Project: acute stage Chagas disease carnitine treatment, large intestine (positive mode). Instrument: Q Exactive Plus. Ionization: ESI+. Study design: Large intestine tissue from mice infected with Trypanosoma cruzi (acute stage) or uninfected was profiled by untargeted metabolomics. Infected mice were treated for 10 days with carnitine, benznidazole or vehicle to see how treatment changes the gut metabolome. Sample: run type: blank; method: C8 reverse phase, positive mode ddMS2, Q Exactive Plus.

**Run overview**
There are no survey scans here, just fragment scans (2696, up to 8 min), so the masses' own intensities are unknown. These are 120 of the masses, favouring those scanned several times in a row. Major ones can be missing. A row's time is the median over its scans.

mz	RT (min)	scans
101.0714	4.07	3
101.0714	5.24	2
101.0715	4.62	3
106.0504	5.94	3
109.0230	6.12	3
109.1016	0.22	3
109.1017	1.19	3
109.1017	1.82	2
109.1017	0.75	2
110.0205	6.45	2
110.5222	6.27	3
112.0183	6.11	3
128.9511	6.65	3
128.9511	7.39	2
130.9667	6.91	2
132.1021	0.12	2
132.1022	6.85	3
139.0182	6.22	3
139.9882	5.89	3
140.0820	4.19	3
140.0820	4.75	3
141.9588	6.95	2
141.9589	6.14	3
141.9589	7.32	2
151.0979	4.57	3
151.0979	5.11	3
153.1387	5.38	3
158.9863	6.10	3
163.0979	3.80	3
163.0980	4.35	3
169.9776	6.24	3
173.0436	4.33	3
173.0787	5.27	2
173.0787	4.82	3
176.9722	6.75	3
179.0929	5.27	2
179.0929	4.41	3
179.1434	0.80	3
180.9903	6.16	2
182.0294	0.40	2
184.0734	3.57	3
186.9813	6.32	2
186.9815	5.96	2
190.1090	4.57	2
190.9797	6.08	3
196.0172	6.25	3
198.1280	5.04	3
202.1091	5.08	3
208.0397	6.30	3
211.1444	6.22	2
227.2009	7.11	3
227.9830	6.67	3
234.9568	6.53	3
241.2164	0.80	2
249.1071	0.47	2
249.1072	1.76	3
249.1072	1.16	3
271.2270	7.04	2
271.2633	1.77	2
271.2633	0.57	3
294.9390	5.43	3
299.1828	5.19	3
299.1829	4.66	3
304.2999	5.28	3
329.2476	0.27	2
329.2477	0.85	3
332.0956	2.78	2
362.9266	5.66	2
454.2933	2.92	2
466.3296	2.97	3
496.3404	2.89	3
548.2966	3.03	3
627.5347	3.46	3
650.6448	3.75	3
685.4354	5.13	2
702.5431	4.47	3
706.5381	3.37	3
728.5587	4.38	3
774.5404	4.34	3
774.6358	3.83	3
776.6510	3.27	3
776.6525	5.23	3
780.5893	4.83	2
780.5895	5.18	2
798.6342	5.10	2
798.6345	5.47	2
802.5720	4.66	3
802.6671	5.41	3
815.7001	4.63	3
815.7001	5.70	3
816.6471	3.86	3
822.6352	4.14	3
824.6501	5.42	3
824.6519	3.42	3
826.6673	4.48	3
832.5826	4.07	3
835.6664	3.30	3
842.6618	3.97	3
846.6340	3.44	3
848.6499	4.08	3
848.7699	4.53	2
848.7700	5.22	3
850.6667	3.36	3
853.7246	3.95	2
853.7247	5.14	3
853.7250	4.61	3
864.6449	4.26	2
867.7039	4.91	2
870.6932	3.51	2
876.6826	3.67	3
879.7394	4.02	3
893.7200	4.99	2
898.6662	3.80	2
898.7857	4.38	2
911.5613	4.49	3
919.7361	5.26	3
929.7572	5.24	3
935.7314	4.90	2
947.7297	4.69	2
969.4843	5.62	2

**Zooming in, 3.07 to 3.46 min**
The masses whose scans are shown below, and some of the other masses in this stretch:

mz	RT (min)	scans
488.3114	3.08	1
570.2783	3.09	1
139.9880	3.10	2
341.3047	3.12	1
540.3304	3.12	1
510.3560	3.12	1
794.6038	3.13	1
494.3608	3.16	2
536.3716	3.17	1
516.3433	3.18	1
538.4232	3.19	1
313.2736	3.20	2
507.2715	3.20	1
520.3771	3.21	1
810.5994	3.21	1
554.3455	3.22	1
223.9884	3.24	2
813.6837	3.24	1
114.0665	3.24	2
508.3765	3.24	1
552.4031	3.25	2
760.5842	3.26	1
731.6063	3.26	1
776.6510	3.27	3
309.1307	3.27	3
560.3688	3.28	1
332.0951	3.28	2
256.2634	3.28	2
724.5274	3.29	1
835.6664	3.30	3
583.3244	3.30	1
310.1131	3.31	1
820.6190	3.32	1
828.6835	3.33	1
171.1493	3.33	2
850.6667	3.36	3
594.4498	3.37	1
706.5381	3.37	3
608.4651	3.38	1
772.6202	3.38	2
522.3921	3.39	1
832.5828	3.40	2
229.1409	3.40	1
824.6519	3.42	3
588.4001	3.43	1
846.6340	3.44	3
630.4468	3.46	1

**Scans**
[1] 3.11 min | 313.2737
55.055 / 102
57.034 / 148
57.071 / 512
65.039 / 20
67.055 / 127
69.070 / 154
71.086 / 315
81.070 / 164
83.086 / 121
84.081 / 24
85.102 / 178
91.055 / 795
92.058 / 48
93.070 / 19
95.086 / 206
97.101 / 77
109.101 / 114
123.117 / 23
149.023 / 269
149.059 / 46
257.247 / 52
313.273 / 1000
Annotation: Ion formula C19H37O3+; adduct and structure open.
Peak formulas, by exact mass: m/z 55.055 C4H7+; m/z 57.034 C3H5O+; m/z 57.071 C4H9+; m/z 67.055 C5H7+; m/z 69.070 C5H9+; m/z 71.086 C5H11+; m/z 81.070 C6H9+; m/z 83.086 C6H11+; m/z 85.102 C6H13+; m/z 91.055 C7H7+; m/z 95.086 C7H11+; m/z 97.101 C7H13+; m/z 109.101 C8H13+; m/z 313.273 C19H37O3+ (precursor)

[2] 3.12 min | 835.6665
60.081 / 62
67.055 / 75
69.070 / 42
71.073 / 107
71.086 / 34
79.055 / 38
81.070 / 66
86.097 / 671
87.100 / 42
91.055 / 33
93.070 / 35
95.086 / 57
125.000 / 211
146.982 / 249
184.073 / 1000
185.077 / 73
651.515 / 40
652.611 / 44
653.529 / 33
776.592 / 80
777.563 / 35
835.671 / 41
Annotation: Ion formula C47H93N2NaO6P+; adduct and structure open. Class: Sphingolipids.
Peak formulas, by exact mass: m/z 60.081 C3H10N+; m/z 67.055 C5H7+; m/z 69.070 C5H9+; m/z 81.070 C6H9+; m/z 86.097 C5H12N+; m/z 95.086 C7H11+; m/z 146.982 C2H5NaO4P+; m/z 776.592 C44H84NNaO6P+ (C3H9N lost); m/z 835.671 C47H93N2NaO6P+ (precursor)

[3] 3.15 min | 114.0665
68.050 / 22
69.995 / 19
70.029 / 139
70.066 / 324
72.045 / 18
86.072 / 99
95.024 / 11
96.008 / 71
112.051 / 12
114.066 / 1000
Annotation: Likely formula C4H7N3O ([M+H]+, ion C4H8N3O+).

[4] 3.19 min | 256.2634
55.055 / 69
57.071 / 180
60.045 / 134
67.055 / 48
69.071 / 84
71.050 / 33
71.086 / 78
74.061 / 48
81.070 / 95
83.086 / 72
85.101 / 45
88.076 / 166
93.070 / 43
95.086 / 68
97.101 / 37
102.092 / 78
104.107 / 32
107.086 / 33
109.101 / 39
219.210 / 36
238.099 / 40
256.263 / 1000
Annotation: Ion formula C16H34NO+; adduct and structure open.
Peak formulas, by exact mass: m/z 55.055 C4H7+; m/z 57.071 C4H9+; m/z 60.045 C2H6NO+; m/z 67.055 C5H7+; m/z 69.071 C5H9+; m/z 71.050 C4H7O+; m/z 71.086 C5H11+; m/z 74.061 C3H8NO+; m/z 81.070 C6H9+; m/z 83.086 C6H11+; m/z 85.101 C6H13+; m/z 88.076 C4H10NO+; m/z 93.070 C7H9+; m/z 95.086 C7H11+; m/z 97.101 C7H13+; m/z 102.092 C5H12NO+; m/z 104.107 C5H14NO+; m/z 107.086 C8H11+; m/z 109.101 C8H13+; m/z 256.263 C16H34NO+ (precursor)

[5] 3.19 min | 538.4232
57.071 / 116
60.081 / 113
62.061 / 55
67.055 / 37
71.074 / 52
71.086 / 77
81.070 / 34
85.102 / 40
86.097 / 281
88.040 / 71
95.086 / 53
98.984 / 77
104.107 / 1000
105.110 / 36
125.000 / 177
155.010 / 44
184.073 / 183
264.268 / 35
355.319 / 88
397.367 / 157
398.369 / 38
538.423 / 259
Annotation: Likely formula C28H60NO6P ([M+H]+, ion C28H61NO6P+).
Peak formulas, by exact mass: m/z 57.071 C4H9+; m/z 60.081 C3H10N+; m/z 62.061 C2H8NO+; m/z 71.086 C5H11+; m/z 86.097 C5H12N+; m/z 88.040 C3H6NO2+; m/z 95.086 C7H11+; m/z 98.984 H4O4P+; m/z 104.107 C5H14NO+; m/z 125.000 C2H6O4P+; m/z 155.010 C3H8O5P+; m/z 184.073 C5H15NO4P+; m/z 538.423 C28H61NO6P+ (precursor)

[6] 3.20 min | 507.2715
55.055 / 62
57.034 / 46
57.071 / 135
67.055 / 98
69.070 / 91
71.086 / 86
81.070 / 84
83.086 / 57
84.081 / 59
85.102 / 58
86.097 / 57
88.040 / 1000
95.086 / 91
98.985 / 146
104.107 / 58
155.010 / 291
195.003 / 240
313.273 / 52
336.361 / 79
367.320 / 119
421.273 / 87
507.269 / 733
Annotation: By mass alone: 104.107 C5H14NO+, 95.086 C7H11+, 88.040 C3H6NO2+, 86.097 C5H12N+, 85.102 C6H13+, 84.081 C5H10N+, 83.086 C6H11+, 81.070 C6H9+, 71.086 C5H11+, 69.070 C5H9+, 67.055 C5H7+, 57.071 C4H9+, 55.055 C4H7+. Formula: undetermined. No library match.

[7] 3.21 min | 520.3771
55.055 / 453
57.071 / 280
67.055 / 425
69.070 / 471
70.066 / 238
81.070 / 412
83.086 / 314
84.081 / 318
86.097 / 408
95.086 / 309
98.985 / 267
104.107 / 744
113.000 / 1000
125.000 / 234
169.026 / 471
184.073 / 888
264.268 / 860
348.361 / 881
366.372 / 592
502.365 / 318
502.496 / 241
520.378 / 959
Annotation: Ion formula C27H55NO6P+; adduct and structure open. A better scan would help confirm this.
Peak formulas, by exact mass: m/z 55.055 C4H7+; m/z 57.071 C4H9+; m/z 67.055 C5H7+; m/z 69.070 C5H9+; m/z 70.066 C4H8N+; m/z 81.070 C6H9+; m/z 83.086 C6H11+; m/z 84.081 C5H10N+; m/z 86.097 C5H12N+; m/z 95.086 C7H11+; m/z 98.985 H4O4P+; m/z 104.107 C5H14NO+; m/z 113.000 CH6O4P+; m/z 125.000 C2H6O4P+; m/z 169.026 C4H10O5P+; m/z 184.073 C5H15NO4P+; m/z 520.378 C27H55NO6P+ (precursor)

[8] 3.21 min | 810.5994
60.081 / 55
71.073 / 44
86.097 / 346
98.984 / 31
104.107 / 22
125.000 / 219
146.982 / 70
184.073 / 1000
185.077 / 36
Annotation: Likely formula C46H84NO8P ([M+H]+, ion C46H85NO8P+).
Peak formulas, by exact mass: m/z 60.081 C3H10N+; m/z 86.097 C5H12N+; m/z 125.000 C2H6O4P+; m/z 184.073 C5H15NO4P+

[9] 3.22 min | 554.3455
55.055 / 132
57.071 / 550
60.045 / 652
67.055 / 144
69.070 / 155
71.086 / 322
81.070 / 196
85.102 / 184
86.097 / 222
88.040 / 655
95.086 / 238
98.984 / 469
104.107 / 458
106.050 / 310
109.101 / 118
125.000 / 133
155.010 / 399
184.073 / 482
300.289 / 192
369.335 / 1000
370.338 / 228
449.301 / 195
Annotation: Ion formula C26H53NO9P+; adduct and structure open.
Peak formulas, by exact mass: m/z 55.055 C4H7+; m/z 57.071 C4H9+; m/z 60.045 C2H6NO+; m/z 67.055 C5H7+; m/z 69.070 C5H9+; m/z 71.086 C5H11+; m/z 81.070 C6H9+; m/z 85.102 C6H13+; m/z 86.097 C5H12N+; m/z 88.040 C3H6NO2+; m/z 95.086 C7H11+; m/z 98.984 H4O4P+; m/z 104.107 C5H14NO+; m/z 106.050 C3H8NO3+; m/z 109.101 C8H13+; m/z 125.000 C2H6O4P+; m/z 155.010 C3H8O5P+; m/z 184.073 C5H15NO4P+; m/z 300.289 C18H38NO2+

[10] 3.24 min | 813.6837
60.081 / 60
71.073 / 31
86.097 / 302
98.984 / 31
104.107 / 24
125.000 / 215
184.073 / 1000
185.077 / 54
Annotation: SM 42:2;O2, C47H93N2O6P, [M+H]+; sphingomyelin by its class-specific fragments. Only the total of carbons and double bonds is known.
Peak formulas, by exact mass: m/z 60.081 C3H10N+; m/z 86.097 C5H12N+; m/z 125.000 C2H6O4P+; m/z 184.073 C5H15NO4P+

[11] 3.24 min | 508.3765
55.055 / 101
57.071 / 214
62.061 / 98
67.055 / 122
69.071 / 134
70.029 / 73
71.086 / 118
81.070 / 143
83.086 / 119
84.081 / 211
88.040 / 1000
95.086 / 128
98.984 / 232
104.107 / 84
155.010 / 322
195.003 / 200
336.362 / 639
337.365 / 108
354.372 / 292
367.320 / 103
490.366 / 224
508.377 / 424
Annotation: A weak lead: LPE O-21:1, C26H54NO6P, [M+H]+.
Peak formulas, by exact mass: m/z 55.055 C4H7+; m/z 57.071 C4H9+; m/z 62.061 C2H8NO+; m/z 67.055 C5H7+; m/z 69.071 C5H9+; m/z 70.029 C3H4NO+; m/z 71.086 C5H11+; m/z 81.070 C6H9+; m/z 83.086 C6H11+; m/z 84.081 C5H10N+; m/z 88.040 C3H6NO2+; m/z 95.086 C7H11+; m/z 98.984 H4O4P+; m/z 104.107 C5H14NO+; m/z 155.010 C3H8O5P+; m/z 490.366 C26H53NO5P+ (H2O lost); m/z 508.377 C26H55NO6P+ (precursor)

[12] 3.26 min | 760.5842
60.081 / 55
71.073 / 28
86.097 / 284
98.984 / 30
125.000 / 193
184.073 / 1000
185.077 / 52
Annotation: Fragments are those of a phosphatidylcholine. Mass fits PC 34:1, C42H82NO8P, as [M+H]+. Only the total of carbons and double bonds is known.
Peak formulas, by exact mass: m/z 60.081 C3H10N+; m/z 86.097 C5H12N+; m/z 125.000 C2H6O4P+; m/z 184.073 C5H15NO4P+

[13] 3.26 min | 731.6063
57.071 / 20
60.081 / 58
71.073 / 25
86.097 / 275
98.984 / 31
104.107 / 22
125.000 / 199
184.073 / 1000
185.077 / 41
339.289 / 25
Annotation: [M+H]+ of SM 36:1;O2, C41H83N2O6P (rule-based lipid annotation).
Peak formulas, by exact mass: m/z 60.081 C3H10N+; m/z 86.097 C5H12N+; m/z 125.000 C2H6O4P+; m/z 184.073 C5H15NO4P+

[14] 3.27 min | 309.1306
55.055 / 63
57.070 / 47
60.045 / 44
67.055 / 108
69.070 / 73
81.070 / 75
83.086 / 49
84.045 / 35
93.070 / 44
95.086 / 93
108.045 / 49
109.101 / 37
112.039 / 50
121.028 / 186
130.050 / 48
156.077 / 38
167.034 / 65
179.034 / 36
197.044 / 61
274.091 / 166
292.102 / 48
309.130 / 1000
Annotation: By mass alone: 156.077 C6H10N3O2+, 130.050 C5H8NO3+, 112.039 C5H6NO2+, 109.101 C8H13+, 108.045 C6H6NO+, 95.086 C7H11+, 93.070 C7H9+, 84.045 C4H6NO+, 83.086 C6H11+, 81.070 C6H9+, 69.070 C5H9+, 67.055 C5H7+, 60.045 C2H6NO+, 57.070 C4H9+. Commonly read as 84.045 (glutamate or glutamine fragment), though other structures fit. Formula: undetermined. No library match.

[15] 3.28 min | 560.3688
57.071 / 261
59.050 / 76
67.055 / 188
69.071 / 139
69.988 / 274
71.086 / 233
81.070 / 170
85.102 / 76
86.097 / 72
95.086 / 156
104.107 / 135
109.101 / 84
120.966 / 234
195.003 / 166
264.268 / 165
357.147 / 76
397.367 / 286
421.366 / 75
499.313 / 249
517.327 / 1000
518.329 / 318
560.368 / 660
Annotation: Likely the lipid LPE 22:0 (C27H56NO7P, [M+Na]+).
Peak formulas, by exact mass: m/z 57.071 C4H9+; m/z 59.050 C3H7O+; m/z 67.055 C5H7+; m/z 69.071 C5H9+; m/z 71.086 C5H11+; m/z 81.070 C6H9+; m/z 85.102 C6H13+; m/z 86.097 C5H12N+; m/z 95.086 C7H11+; m/z 104.107 C5H14NO+; m/z 109.101 C8H13+; m/z 195.003 C3H9NaO6P+; m/z 264.268 C18H34N+; m/z 421.366 C25H50NaO3+; m/z 517.327 C25H51NaO7P+ (C2H5N lost); m/z 560.368 C27H56NNaO7P+ (precursor)

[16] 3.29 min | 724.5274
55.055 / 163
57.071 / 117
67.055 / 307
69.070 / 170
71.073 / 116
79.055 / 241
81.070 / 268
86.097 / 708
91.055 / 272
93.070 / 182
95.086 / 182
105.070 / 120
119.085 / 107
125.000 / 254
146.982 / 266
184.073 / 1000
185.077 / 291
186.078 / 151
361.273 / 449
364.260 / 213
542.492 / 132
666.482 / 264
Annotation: Ion formula C41H75NO7P+; adduct and structure open.
Peak formulas, by exact mass: m/z 55.055 C4H7+; m/z 57.071 C4H9+; m/z 67.055 C5H7+; m/z 69.070 C5H9+; m/z 79.055 C6H7+; m/z 81.070 C6H9+; m/z 86.097 C5H12N+; m/z 91.055 C7H7+; m/z 93.070 C7H9+; m/z 95.086 C7H11+; m/z 105.070 C8H9+; m/z 119.085 C9H11+; m/z 125.000 C2H6O4P+; m/z 184.073 C5H15NO4P+; m/z 364.260 C22H36O4+•

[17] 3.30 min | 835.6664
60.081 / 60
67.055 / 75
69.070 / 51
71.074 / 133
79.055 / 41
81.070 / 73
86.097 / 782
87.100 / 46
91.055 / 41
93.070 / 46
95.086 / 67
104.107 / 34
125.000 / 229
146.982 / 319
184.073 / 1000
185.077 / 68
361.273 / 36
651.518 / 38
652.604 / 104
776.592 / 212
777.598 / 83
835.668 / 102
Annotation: Ion formula C47H93N2NaO6P+; adduct and structure open. Class: Sphingolipids.
Peak formulas, by exact mass: m/z 60.081 C3H10N+; m/z 67.055 C5H7+; m/z 69.070 C5H9+; m/z 79.055 C6H7+; m/z 81.070 C6H9+; m/z 86.097 C5H12N+; m/z 91.055 C7H7+; m/z 93.070 C7H9+; m/z 95.086 C7H11+; m/z 146.982 C2H5NaO4P+; m/z 652.604 C44H78NO2+; m/z 776.592 C44H84NNaO6P+ (C3H9N lost); m/z 835.668 C47H93N2NaO6P+ (precursor)

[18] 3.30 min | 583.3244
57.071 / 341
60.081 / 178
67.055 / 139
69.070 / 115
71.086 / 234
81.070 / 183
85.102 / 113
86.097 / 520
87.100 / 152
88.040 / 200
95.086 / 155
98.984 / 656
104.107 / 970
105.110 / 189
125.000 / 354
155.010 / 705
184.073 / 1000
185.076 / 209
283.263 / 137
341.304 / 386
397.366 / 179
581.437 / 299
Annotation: By mass alone: 104.107 C5H14NO+, 95.086 C7H11+, 88.040 C3H6NO2+, 86.097 C5H12N+, 85.102 C6H13+, 81.070 C6H9+, 71.086 C5H11+, 69.070 C5H9+, 67.055 C5H7+, 60.081 C3H10N+, 57.071 C4H9+. Commonly read as 104.107 (choline), though other structures fit. Formula: undetermined. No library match.

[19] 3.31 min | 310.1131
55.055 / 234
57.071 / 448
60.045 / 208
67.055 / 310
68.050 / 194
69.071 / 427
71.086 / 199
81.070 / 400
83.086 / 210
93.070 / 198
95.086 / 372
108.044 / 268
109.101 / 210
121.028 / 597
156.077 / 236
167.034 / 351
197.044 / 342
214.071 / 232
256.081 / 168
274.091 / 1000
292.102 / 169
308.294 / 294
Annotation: Likely formula C11H19NO9 ([M+H]+, ion C11H20NO9+).
Peak formulas, by exact mass: m/z 55.055 C4H7+; m/z 57.071 C4H9+; m/z 60.045 C2H6NO+; m/z 67.055 C5H7+; m/z 68.050 C4H6N+; m/z 69.071 C5H9+; m/z 71.086 C5H11+; m/z 81.070 C6H9+; m/z 83.086 C6H11+; m/z 93.070 C7H9+; m/z 95.086 C7H11+; m/z 108.044 C6H6NO+; m/z 109.101 C8H13+; m/z 121.028 C7H5O2+; m/z 167.034 C8H7O4+; m/z 197.044 C9H9O5+; m/z 214.071 C9H12NO5+

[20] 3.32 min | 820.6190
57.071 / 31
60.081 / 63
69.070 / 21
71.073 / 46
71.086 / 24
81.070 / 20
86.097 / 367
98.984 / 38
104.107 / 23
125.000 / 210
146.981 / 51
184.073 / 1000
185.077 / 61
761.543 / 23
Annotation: Likely the lipid PC O-40:6 (C48H86NO7P, [M+H]+).
Peak formulas, by exact mass: m/z 60.081 C3H10N+; m/z 86.097 C5H12N+; m/z 125.000 C2H6O4P+; m/z 184.073 C5H15NO4P+

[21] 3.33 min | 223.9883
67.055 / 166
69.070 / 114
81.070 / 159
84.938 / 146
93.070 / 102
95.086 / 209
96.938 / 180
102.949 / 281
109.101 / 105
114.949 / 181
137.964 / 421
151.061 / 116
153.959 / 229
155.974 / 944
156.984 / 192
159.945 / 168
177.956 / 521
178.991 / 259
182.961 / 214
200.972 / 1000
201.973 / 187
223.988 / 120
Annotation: Reads as inorganic or metal-containing ion. A better scan would help confirm this.

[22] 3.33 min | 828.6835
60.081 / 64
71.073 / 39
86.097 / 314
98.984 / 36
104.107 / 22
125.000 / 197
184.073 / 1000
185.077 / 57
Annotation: Level 3: PC O-40:2 | C48H94NO7P | [M+H]+. Only the total of carbons and double bonds is known.
Peak formulas, by exact mass: m/z 60.081 C3H10N+; m/z 86.097 C5H12N+; m/z 125.000 C2H6O4P+; m/z 184.073 C5H15NO4P+

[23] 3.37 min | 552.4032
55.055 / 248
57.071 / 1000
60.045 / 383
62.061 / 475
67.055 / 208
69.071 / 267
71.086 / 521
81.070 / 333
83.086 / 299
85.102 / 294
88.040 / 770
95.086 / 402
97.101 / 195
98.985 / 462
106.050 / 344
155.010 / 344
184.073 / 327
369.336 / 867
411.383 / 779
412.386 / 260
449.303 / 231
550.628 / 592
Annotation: Ion formula C28H59NO7P+; adduct and structure open.
Peak formulas, by exact mass: m/z 55.055 C4H7+; m/z 57.071 C4H9+; m/z 60.045 C2H6NO+; m/z 62.061 C2H8NO+; m/z 67.055 C5H7+; m/z 69.071 C5H9+; m/z 71.086 C5H11+; m/z 81.070 C6H9+; m/z 83.086 C6H11+; m/z 85.102 C6H13+; m/z 88.040 C3H6NO2+; m/z 95.086 C7H11+; m/z 97.101 C7H13+; m/z 98.985 H4O4P+; m/z 106.050 C3H8NO3+; m/z 155.010 C3H8O5P+; m/z 184.073 C5H15NO4P+; m/z 369.336 C23H45O3+; m/z 411.383 C26H51O3+; m/z 449.303 C23H46O6P+

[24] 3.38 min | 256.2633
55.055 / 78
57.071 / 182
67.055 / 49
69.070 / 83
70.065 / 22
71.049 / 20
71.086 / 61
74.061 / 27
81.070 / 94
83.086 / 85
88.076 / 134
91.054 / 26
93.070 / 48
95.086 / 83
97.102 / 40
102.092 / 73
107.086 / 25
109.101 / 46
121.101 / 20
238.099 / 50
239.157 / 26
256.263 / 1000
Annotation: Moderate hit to Palmitamide, C(CC)CCCCCCCCCCCCC(N)=O; C16H33NO as [M+H]+. The formula is firmer than the structure. Chain isomers are possible.
Peak formulas, by exact mass: m/z 55.055 C4H7+; m/z 57.071 C4H9+; m/z 69.070 C5H9+; m/z 71.086 C5H11+; m/z 74.061 C3H8NO+; m/z 81.070 C6H9+; m/z 83.086 C6H11+; m/z 88.076 C4H10NO+; m/z 93.070 C7H9+; m/z 95.086 C7H11+; m/z 97.102 C7H13+; m/z 102.092 C5H12NO+; m/z 107.086 C8H11+; m/z 109.101 C8H13+; m/z 256.263 C16H34NO+ (precursor)

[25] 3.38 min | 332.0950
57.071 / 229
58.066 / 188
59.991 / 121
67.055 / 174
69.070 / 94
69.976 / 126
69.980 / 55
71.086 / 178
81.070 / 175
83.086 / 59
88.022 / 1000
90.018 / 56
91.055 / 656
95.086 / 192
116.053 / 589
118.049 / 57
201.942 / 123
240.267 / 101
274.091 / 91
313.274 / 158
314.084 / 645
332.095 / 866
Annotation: Likely formula C11H19NO9 ([M+Na]+, ion C11H19NNaO9+).

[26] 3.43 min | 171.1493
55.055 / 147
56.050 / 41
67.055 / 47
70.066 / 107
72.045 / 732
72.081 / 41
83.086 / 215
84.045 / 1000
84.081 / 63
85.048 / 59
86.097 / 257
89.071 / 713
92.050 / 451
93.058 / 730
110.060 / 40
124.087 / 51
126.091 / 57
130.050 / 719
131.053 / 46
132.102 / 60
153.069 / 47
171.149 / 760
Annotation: Best ion formula, uncertain: C9H19N2O+.
Peak formulas, by exact mass: m/z 55.055 C4H7+; m/z 56.050 C3H6N+; m/z 67.055 C5H7+; m/z 70.066 C4H8N+; m/z 72.045 C3H6NO+ (C6H13N lost); m/z 72.081 C4H10N+ (C5H9NO lost); m/z 83.086 C6H11+ (C3H8N2O lost); m/z 84.045 C4H6NO+ (C5H13N lost); m/z 84.081 C5H10N+ (C4H9NO lost); m/z 86.097 C5H12N+ (C4H7NO lost); m/z 89.071 C3H9N2O+ (C6H10 lost); m/z 92.050 C6H6N+; m/z 93.058 C6H7N+•; m/z 126.091 C7H12NO+ (C2H7N lost); m/z 171.149 C9H19N2O+ (precursor)

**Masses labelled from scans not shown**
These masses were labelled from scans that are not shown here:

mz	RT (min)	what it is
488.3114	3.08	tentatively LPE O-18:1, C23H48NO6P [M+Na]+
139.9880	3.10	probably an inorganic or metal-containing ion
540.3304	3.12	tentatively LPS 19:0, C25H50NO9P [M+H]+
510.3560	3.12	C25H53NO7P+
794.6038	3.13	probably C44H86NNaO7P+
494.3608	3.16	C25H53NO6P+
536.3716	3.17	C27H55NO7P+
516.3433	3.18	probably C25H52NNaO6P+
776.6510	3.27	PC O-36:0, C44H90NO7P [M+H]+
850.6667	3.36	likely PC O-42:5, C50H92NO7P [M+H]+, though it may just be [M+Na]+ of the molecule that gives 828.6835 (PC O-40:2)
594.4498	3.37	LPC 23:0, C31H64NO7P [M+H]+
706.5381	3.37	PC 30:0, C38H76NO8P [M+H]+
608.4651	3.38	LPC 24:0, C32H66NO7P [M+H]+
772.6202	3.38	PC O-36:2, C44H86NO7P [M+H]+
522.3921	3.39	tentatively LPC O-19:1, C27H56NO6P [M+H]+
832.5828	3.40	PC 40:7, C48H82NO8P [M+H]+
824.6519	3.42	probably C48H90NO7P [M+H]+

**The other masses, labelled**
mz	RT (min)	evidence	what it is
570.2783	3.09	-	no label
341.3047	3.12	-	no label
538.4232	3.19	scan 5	probably C28H60NO6P [M+H]+
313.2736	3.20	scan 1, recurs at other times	C19H37O3+ (perhaps background, or a peak's tail)
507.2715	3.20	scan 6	no label
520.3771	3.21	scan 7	probably C27H55NO6P+
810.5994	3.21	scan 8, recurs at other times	probably C46H84NO8P [M+H]+ (perhaps background, or a peak's tail)
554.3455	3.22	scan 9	C26H53NO9P+
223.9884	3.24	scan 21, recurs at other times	probably an inorganic or metal-containing ion (perhaps background, or a peak's tail)
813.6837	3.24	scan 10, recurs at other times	SM 42:2;O2, C47H93N2O6P [M+H]+ (perhaps background, or a peak's tail)
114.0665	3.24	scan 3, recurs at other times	probably C4H7N3O [M+H]+ (perhaps background, or a peak's tail)
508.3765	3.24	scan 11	tentatively LPE O-21:1, C26H54NO6P [M+H]+
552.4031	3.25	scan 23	C28H59NO7P+
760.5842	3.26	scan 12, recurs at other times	PC 34:1, C42H82NO8P [M+H]+ (perhaps background, or a peak's tail)
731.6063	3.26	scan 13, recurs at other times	SM 36:1;O2, C41H83N2O6P [M+H]+ (perhaps background, or a peak's tail)
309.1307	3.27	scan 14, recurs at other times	no label (perhaps background, or a peak's tail)
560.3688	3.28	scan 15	likely LPE 22:0, C27H56NO7P [M+Na]+
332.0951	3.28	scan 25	probably C11H19NO9 [M+Na]+
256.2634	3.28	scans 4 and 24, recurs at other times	tentatively Palmitamide or an isomer, C16H33NO [M+H]+, usually a lab contaminant (perhaps background, or a peak's tail)
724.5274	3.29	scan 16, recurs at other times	C41H75NO7P+ (perhaps background, or a peak's tail)
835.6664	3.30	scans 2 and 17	C47H93N2NaO6P+
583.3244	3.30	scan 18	no label
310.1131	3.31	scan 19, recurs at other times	probably C11H19NO9 [M+H]+ (perhaps background, or a peak's tail)
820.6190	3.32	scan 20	likely PC O-40:6, C48H86NO7P [M+H]+
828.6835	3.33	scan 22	PC O-40:2, C48H94NO7P [M+H]+
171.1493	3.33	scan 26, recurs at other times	tentatively C9H19N2O+ (perhaps background, or a peak's tail)
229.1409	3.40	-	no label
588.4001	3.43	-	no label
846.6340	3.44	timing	probably [M+Na]+ of the molecule that gives 824.6519 (C48H90NO7P)
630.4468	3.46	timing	probably [M+Na]+ of the molecule that gives 608.4651 (LPC 24:0)

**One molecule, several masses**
- At 3.38 min, 2 masses probably come from one molecule, LPC 24:0 (C32H66NO7P): 608.4651 [M+H]+ and 630.4468 [M+Na]+.
- At 3.42 min, 2 masses probably come from one molecule, C48H90NO7P: 824.6519 [M+H]+ and 846.6340 [M+Na]+.